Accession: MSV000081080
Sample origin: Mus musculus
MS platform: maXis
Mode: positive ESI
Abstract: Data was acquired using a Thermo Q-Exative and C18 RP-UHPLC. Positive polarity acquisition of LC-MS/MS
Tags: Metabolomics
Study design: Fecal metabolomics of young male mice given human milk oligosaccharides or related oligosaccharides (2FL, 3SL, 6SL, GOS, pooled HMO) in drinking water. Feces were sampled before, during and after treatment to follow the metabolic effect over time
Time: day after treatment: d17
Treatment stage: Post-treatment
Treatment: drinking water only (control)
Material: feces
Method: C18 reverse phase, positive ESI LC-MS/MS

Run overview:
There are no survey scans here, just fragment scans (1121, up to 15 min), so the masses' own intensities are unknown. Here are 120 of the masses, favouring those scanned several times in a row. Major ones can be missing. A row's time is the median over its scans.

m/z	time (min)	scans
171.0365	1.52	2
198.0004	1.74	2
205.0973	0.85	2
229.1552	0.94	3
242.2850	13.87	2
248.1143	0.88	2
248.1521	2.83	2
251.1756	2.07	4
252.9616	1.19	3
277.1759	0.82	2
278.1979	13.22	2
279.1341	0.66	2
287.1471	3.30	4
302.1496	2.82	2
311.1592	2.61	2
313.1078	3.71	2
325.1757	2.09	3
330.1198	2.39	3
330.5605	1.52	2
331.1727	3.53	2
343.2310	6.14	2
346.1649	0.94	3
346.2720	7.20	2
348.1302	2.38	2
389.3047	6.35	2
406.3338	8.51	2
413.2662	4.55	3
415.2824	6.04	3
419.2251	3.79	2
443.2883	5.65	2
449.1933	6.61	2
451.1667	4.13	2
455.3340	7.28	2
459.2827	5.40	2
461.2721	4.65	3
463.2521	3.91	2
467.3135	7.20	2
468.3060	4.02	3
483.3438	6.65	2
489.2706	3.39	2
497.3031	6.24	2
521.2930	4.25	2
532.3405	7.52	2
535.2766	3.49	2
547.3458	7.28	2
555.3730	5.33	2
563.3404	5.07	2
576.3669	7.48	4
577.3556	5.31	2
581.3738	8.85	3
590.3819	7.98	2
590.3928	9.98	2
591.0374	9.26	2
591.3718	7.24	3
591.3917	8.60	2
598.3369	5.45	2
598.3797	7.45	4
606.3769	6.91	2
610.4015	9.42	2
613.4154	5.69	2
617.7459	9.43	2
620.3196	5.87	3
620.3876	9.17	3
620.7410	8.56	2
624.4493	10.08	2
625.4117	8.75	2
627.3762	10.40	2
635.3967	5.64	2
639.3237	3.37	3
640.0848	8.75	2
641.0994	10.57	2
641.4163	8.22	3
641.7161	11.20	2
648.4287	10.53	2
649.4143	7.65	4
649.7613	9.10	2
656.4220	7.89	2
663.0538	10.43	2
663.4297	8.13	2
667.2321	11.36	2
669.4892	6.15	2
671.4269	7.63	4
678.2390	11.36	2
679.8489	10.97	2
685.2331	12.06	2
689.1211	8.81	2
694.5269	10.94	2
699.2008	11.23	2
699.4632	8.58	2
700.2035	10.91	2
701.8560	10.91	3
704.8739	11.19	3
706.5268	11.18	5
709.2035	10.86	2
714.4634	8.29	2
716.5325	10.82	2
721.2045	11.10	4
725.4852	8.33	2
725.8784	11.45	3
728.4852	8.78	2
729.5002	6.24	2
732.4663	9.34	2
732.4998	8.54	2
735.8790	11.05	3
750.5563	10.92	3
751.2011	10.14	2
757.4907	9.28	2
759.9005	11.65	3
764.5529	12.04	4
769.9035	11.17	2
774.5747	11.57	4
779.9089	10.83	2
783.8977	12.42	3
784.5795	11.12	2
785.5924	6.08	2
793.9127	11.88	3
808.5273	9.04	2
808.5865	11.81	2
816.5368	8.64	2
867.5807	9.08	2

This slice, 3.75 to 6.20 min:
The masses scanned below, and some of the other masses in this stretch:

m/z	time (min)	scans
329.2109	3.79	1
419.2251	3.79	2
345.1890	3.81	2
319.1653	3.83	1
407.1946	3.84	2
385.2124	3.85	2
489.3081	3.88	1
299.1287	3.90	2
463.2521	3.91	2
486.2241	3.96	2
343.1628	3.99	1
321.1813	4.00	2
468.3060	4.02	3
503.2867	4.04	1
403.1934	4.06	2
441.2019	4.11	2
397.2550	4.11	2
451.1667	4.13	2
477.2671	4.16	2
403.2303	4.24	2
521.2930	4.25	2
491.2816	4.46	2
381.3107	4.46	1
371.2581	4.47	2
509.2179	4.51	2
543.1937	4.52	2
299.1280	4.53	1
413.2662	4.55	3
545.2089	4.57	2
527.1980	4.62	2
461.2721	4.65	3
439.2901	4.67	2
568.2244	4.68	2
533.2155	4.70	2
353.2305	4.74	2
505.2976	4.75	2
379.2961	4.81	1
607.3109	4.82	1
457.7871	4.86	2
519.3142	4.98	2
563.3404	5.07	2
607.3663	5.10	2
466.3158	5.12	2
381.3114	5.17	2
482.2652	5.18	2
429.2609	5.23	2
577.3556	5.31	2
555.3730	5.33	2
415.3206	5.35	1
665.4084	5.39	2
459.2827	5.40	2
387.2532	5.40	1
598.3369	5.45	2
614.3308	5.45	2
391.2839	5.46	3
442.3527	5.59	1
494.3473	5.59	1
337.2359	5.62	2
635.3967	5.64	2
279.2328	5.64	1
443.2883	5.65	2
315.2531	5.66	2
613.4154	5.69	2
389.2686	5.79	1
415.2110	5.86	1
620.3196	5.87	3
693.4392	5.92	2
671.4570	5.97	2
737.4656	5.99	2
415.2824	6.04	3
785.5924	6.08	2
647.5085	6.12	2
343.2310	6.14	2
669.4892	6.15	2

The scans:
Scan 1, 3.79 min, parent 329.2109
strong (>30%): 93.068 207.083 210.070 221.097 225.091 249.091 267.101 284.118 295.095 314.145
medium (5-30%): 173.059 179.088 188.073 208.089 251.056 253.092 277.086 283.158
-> Tentative composition C21H29O3+. Much of the strong signal is not assigned to this ion.

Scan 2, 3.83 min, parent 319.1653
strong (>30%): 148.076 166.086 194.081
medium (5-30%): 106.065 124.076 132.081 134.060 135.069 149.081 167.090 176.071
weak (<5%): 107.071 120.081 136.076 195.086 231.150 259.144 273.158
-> Likely formula C17H22N2O4 ([M+H]+, ion C17H23N2O4+).

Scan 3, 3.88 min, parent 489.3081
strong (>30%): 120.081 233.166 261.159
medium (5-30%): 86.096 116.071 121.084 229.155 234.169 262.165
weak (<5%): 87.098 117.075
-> Composition C26H41N4O5+; not identified further. Class: Polypeptides.

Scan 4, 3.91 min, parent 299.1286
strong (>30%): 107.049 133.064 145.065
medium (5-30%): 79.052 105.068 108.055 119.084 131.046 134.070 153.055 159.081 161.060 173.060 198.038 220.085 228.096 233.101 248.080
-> Composition C18H19O4+; not identified further.
Structure candidates for C18H18O4 [M+H]+, most likely first: Enterolactone, O=C1OCC(Cc2cccc(O)c2)C1Cc1cccc(O)c1 (0.28) | 3,4-bis[(4-hydroxyphenyl)methyl]oxolan-2-one, O=C1OCC(Cc2ccc(O)cc2)C1Cc1ccc(O)cc1 (0.08) | not listed (0.64)

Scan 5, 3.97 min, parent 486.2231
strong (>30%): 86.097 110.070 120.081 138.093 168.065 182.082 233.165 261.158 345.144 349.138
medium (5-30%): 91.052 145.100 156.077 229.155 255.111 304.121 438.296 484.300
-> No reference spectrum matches. Formula: undetermined. Fragments with one fitting formula: 120.081 C8H10N+, 86.097 C5H12N+. Often a marker: 120.081 (phenylalanine immonium), 86.097 (leucine or isoleucine immonium); isomers are possible.

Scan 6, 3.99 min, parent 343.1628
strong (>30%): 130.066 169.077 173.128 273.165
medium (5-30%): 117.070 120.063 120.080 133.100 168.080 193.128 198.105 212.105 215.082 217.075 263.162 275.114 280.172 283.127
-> Composition C17H24N2NaO4+; not identified further. Another ion of the same compound would help confirm this.

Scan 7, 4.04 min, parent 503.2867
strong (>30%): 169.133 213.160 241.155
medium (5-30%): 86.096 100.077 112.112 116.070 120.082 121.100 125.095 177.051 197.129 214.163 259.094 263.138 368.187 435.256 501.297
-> Likely formula C26H38N4O6 ([M+H]+, ion C26H39N4O6+).

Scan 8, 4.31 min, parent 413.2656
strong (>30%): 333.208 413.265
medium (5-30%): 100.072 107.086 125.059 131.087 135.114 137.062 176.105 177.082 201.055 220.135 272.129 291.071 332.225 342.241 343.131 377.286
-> Tentative composition C24H38NaO4+. Much of the strong signal is not assigned to this ion.

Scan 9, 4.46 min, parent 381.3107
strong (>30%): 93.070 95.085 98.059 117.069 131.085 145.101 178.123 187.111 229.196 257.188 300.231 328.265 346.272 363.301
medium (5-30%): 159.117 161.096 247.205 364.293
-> Likely formula C22H40N2O3 ([M+H]+, ion C22H41N2O3+).
Structure candidates for C22H40N2O3 [M+H]+, most likely first: CCCCCC(O)C=CC1CCC(=O)C1CCCCC(=O)NCCCCN (in silico) (0.13) | not listed (0.87)

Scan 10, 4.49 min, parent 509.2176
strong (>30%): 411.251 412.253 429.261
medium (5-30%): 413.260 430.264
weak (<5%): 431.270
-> Likely formula C24H38O8S ([M+Na]+, ion C24H38NaO8S+). Class: Steroids and steroid derivatives.
Structure candidates for C24H38O8S [M+Na]+, most likely first: CC(CCC(=O)O)C1CCC2C3C(O)CC4CC(OS(=O)(=O)O)CCC4(C)C3CC(=O)C12C (in silico) (0.13) | CC(CCC(=O)O)C1CCC2C3C(OS(=O)(=O)O)CC4CC(=O)CCC4(C)C3CC(O)C12C (0.13) | CC(CCC(=O)O)C1CCC2C3C(=O)CC4CC(O)CCC4(C)C3CC(OS(=O)(=O)O)C12C (in silico) (0.03) | not listed (0.71)

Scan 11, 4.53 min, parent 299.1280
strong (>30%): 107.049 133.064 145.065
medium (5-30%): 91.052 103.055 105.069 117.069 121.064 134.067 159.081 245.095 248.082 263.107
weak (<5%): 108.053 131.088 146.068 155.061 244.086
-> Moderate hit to Enterolactone, O=C1OCC(Cc2cccc(O)c2)C1Cc1cccc(O)c1; C18H18O4 as [M+H]+. The formula is firmer than the structure.

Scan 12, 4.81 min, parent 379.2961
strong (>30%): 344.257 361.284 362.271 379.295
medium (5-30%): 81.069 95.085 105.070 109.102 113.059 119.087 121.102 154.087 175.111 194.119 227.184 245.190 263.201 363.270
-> Composition C22H39N2O3+; not identified further.

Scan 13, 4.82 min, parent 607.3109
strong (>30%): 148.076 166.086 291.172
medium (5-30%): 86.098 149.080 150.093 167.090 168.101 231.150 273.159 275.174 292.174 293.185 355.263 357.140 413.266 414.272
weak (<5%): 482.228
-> Tentative composition C33H43N4O7+. Class: Tetrapyrroles and derivatives.

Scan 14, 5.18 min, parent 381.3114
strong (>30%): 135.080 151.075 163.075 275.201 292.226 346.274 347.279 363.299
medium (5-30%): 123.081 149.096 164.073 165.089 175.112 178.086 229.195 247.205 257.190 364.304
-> Tentative composition C22H41N2O3+.

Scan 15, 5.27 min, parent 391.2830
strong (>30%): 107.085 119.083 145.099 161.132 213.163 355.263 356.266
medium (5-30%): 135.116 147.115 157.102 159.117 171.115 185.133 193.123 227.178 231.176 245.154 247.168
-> Likely formula C24H40O5 ([M+H-H2O]+, ion C24H39O4+). Class: Steroids and steroid derivatives.
Structure candidates, most likely first: 3alpha,12alpha-Dihydroxy-5beta-chol-8-en-24-oic Acid, CC(CCC(=O)O)C1CCC2C3=C(CC(O)C21C)C1(C)CCC(O)CC1CC3 as [M+H]+ (0.16) | cholic acid, CC(CCC(=O)O)C1CCC2C3C(O)CC4CC(O)CCC4(C)C3CC(O)C12C as [M+H-H2O]+ (0.10) | avicholic acid, CC(CCC(=O)O)C1C(O)CC2C3C(O)CC4CC(O)CCC4(C)C3CCC21C as [M+H-H2O]+ (0.03) | not listed (0.71)

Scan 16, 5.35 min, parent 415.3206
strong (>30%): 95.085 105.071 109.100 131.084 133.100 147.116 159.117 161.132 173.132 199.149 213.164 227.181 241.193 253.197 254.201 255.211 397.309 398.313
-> Composition C27H43O3+; not identified further. Class: Steroids and steroid derivatives.

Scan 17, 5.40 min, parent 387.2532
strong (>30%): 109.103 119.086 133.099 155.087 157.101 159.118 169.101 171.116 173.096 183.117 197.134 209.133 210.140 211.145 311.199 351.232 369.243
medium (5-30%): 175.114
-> Composition C24H35O4+; not identified further. Class: Steroids and steroid derivatives.
Structure candidates, most likely first: 12alpha-hydroxy-3-oxochola-4,6-dien-24-oate, CC(CCC(=O)O)C1CCC2C3C=CC4=CC(=O)CCC4(C)C3CC(O)C12C as [M+H]+ (0.30) | 7alpha,12alpha-dihydroxy-3-oxochol-4-en-24-oate, CC(CCC(=O)O)C1CCC2C3C(O)CC4=CC(=O)CCC4(C)C3CC(O)C12C as [M+H-H2O]+ (0.05) | not listed (0.65)

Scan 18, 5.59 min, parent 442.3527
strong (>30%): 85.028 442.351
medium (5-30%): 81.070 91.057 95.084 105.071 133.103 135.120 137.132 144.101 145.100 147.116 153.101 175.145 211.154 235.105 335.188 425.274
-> Level 3: CAR 18:1;O | C25H47NO5 | [M+H]+.

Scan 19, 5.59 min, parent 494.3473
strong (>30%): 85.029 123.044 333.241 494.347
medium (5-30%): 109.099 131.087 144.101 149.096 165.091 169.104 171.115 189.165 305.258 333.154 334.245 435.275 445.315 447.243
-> [M+H]+ of CAR 21:4;O2, C28H47NO6 (rule-based lipid annotation).

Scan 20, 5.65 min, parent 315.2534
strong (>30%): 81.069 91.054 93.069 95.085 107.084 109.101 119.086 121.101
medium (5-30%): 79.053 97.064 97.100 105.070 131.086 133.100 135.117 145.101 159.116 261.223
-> Composition C18H35O4+; not identified further. A better scan would help confirm this.

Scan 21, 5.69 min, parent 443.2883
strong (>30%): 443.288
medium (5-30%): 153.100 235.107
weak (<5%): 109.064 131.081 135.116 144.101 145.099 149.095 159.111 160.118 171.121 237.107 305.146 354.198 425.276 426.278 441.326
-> Tentative composition C24H40N2NaO4+. A better scan would help confirm this.

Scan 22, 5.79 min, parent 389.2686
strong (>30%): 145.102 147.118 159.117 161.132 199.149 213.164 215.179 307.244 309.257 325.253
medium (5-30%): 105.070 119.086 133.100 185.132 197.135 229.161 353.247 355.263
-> Composition C24H37O4+; not identified further. Class: Steroids and steroid derivatives.

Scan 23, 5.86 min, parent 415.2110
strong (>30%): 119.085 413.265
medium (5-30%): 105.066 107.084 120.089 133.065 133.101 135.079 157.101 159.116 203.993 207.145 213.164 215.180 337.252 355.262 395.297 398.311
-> Composition C24H31O6+; not identified further.
Structure candidates for C24H30O6 [M+H]+, most likely first: Dimethyldibenzylidene sorbitol, Cc1ccc(C2OC3COC(c4ccc(C)c(C)c4)OC3C(C(O)CO)O2)cc1C (0.11) | not listed (0.89)

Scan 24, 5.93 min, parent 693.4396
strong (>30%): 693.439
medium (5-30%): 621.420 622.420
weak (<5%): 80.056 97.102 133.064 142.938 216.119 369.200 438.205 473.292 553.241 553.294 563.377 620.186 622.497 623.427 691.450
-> Tentative composition C33H66NaO13+. Another ion of the same compound would help confirm this.

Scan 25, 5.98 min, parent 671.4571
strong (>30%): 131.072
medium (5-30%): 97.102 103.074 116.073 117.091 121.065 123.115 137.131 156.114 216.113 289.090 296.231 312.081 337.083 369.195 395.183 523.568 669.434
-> Tentative composition C33H67O13+. A better scan would help confirm this. Much of the strong signal is not assigned to this ion.

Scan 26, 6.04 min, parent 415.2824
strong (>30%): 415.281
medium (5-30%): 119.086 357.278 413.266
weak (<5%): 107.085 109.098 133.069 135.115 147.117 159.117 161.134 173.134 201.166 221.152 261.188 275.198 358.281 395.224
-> Composition C24H40NaO4+; not identified further.

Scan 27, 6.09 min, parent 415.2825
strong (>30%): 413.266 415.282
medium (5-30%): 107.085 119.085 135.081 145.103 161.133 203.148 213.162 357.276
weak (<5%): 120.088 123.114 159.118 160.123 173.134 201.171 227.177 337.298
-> Composition C24H40NaO4+; not identified further.

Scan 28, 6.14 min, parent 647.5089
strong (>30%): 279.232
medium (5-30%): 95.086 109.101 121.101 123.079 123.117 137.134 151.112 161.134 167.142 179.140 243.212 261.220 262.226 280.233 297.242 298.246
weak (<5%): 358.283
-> Tentative composition C36H71O9+.

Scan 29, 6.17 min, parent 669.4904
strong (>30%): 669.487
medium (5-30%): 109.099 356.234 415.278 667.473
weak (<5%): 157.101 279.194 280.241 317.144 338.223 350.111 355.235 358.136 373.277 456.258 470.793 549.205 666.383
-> Tentative composition C36H70NaO9+. Another ion of the same compound would help confirm this.

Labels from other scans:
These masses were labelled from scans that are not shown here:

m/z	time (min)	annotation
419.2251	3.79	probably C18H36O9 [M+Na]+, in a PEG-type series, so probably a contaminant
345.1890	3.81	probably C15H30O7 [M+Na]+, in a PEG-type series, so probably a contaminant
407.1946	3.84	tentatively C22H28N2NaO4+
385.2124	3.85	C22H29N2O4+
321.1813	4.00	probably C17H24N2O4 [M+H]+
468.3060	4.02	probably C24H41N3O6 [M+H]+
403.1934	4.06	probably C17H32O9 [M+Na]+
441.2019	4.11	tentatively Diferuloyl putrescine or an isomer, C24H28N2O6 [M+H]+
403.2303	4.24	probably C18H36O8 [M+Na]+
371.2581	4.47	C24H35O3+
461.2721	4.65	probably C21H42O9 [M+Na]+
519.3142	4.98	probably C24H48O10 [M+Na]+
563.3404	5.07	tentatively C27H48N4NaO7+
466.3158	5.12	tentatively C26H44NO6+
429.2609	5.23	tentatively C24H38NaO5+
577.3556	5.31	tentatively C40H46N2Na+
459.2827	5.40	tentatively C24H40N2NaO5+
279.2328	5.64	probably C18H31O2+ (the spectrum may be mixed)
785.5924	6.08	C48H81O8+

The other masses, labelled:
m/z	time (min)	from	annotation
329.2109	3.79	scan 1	tentatively C21H29O3+ (the spectrum may be mixed)
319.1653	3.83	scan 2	probably C17H22N2O4 [M+H]+
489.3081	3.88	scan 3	C26H41N4O5+
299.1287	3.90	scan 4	C18H19O4+
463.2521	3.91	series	probably a PEG-type polymer or detergent, one of a series with steps of C2H4O
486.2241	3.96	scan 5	no label
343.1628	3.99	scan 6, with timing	probably [M+Na]+ of the molecule that gives 321.1813 (C17H24N2O4)
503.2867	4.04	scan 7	probably C26H38N4O6 [M+H]+
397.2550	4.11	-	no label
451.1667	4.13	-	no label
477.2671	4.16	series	probably a PEG-type polymer or detergent, one of a series with steps of C2H4O
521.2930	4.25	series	probably a PEG-type polymer or detergent, one of a series with steps of C2H4O
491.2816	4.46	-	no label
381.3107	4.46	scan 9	probably C22H40N2O3 [M+H]+
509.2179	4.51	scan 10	probably C24H38O8S [M+Na]+
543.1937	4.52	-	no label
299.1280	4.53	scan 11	tentatively Enterolactone or an isomer, C18H18O4 [M+H]+
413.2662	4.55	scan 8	tentatively C24H38NaO4+ (the spectrum may be mixed)
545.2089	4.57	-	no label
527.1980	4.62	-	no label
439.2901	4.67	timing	probably [M+H]+ of the molecule that gives 461.2721 (C21H42O9)
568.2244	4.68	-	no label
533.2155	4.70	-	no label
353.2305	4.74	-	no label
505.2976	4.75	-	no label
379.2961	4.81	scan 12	C22H39N2O3+
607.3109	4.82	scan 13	tentatively C33H43N4O7+
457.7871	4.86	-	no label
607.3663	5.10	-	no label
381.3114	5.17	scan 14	tentatively C22H41N2O3+
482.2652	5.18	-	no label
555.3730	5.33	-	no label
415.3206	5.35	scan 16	C27H43O3+
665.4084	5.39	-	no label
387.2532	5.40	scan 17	C24H35O4+
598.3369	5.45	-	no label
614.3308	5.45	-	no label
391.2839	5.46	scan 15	probably C24H40O5 [M+H-H2O]+
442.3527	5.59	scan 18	CAR 18:1;O, C25H47NO5 [M+H]+
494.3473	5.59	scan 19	CAR 21:4;O2, C28H47NO6 [M+H]+
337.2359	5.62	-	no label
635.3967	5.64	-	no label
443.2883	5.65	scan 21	tentatively C24H40N2NaO4+
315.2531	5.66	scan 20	probably C18H35O4+
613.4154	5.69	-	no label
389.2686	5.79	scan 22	C24H37O4+
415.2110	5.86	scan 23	C24H31O6+
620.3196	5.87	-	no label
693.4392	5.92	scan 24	tentatively C33H66NaO13+
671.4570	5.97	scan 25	tentatively C33H67O13+ (the spectrum may be mixed)
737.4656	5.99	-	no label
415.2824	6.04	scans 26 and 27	probably C24H40NaO4+
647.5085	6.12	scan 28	tentatively C36H71O9+
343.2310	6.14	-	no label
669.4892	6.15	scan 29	tentatively C36H70NaO9+

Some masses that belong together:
- At 4.00 min, 2 masses probably come from one molecule, C17H24N2O4: 321.1813 [M+H]+ and 343.1628 [M+Na]+.
- At 4.65 min, 2 masses probably come from one molecule, C21H42O9: 461.2721 [M+Na]+ and 439.2901 [M+H]+.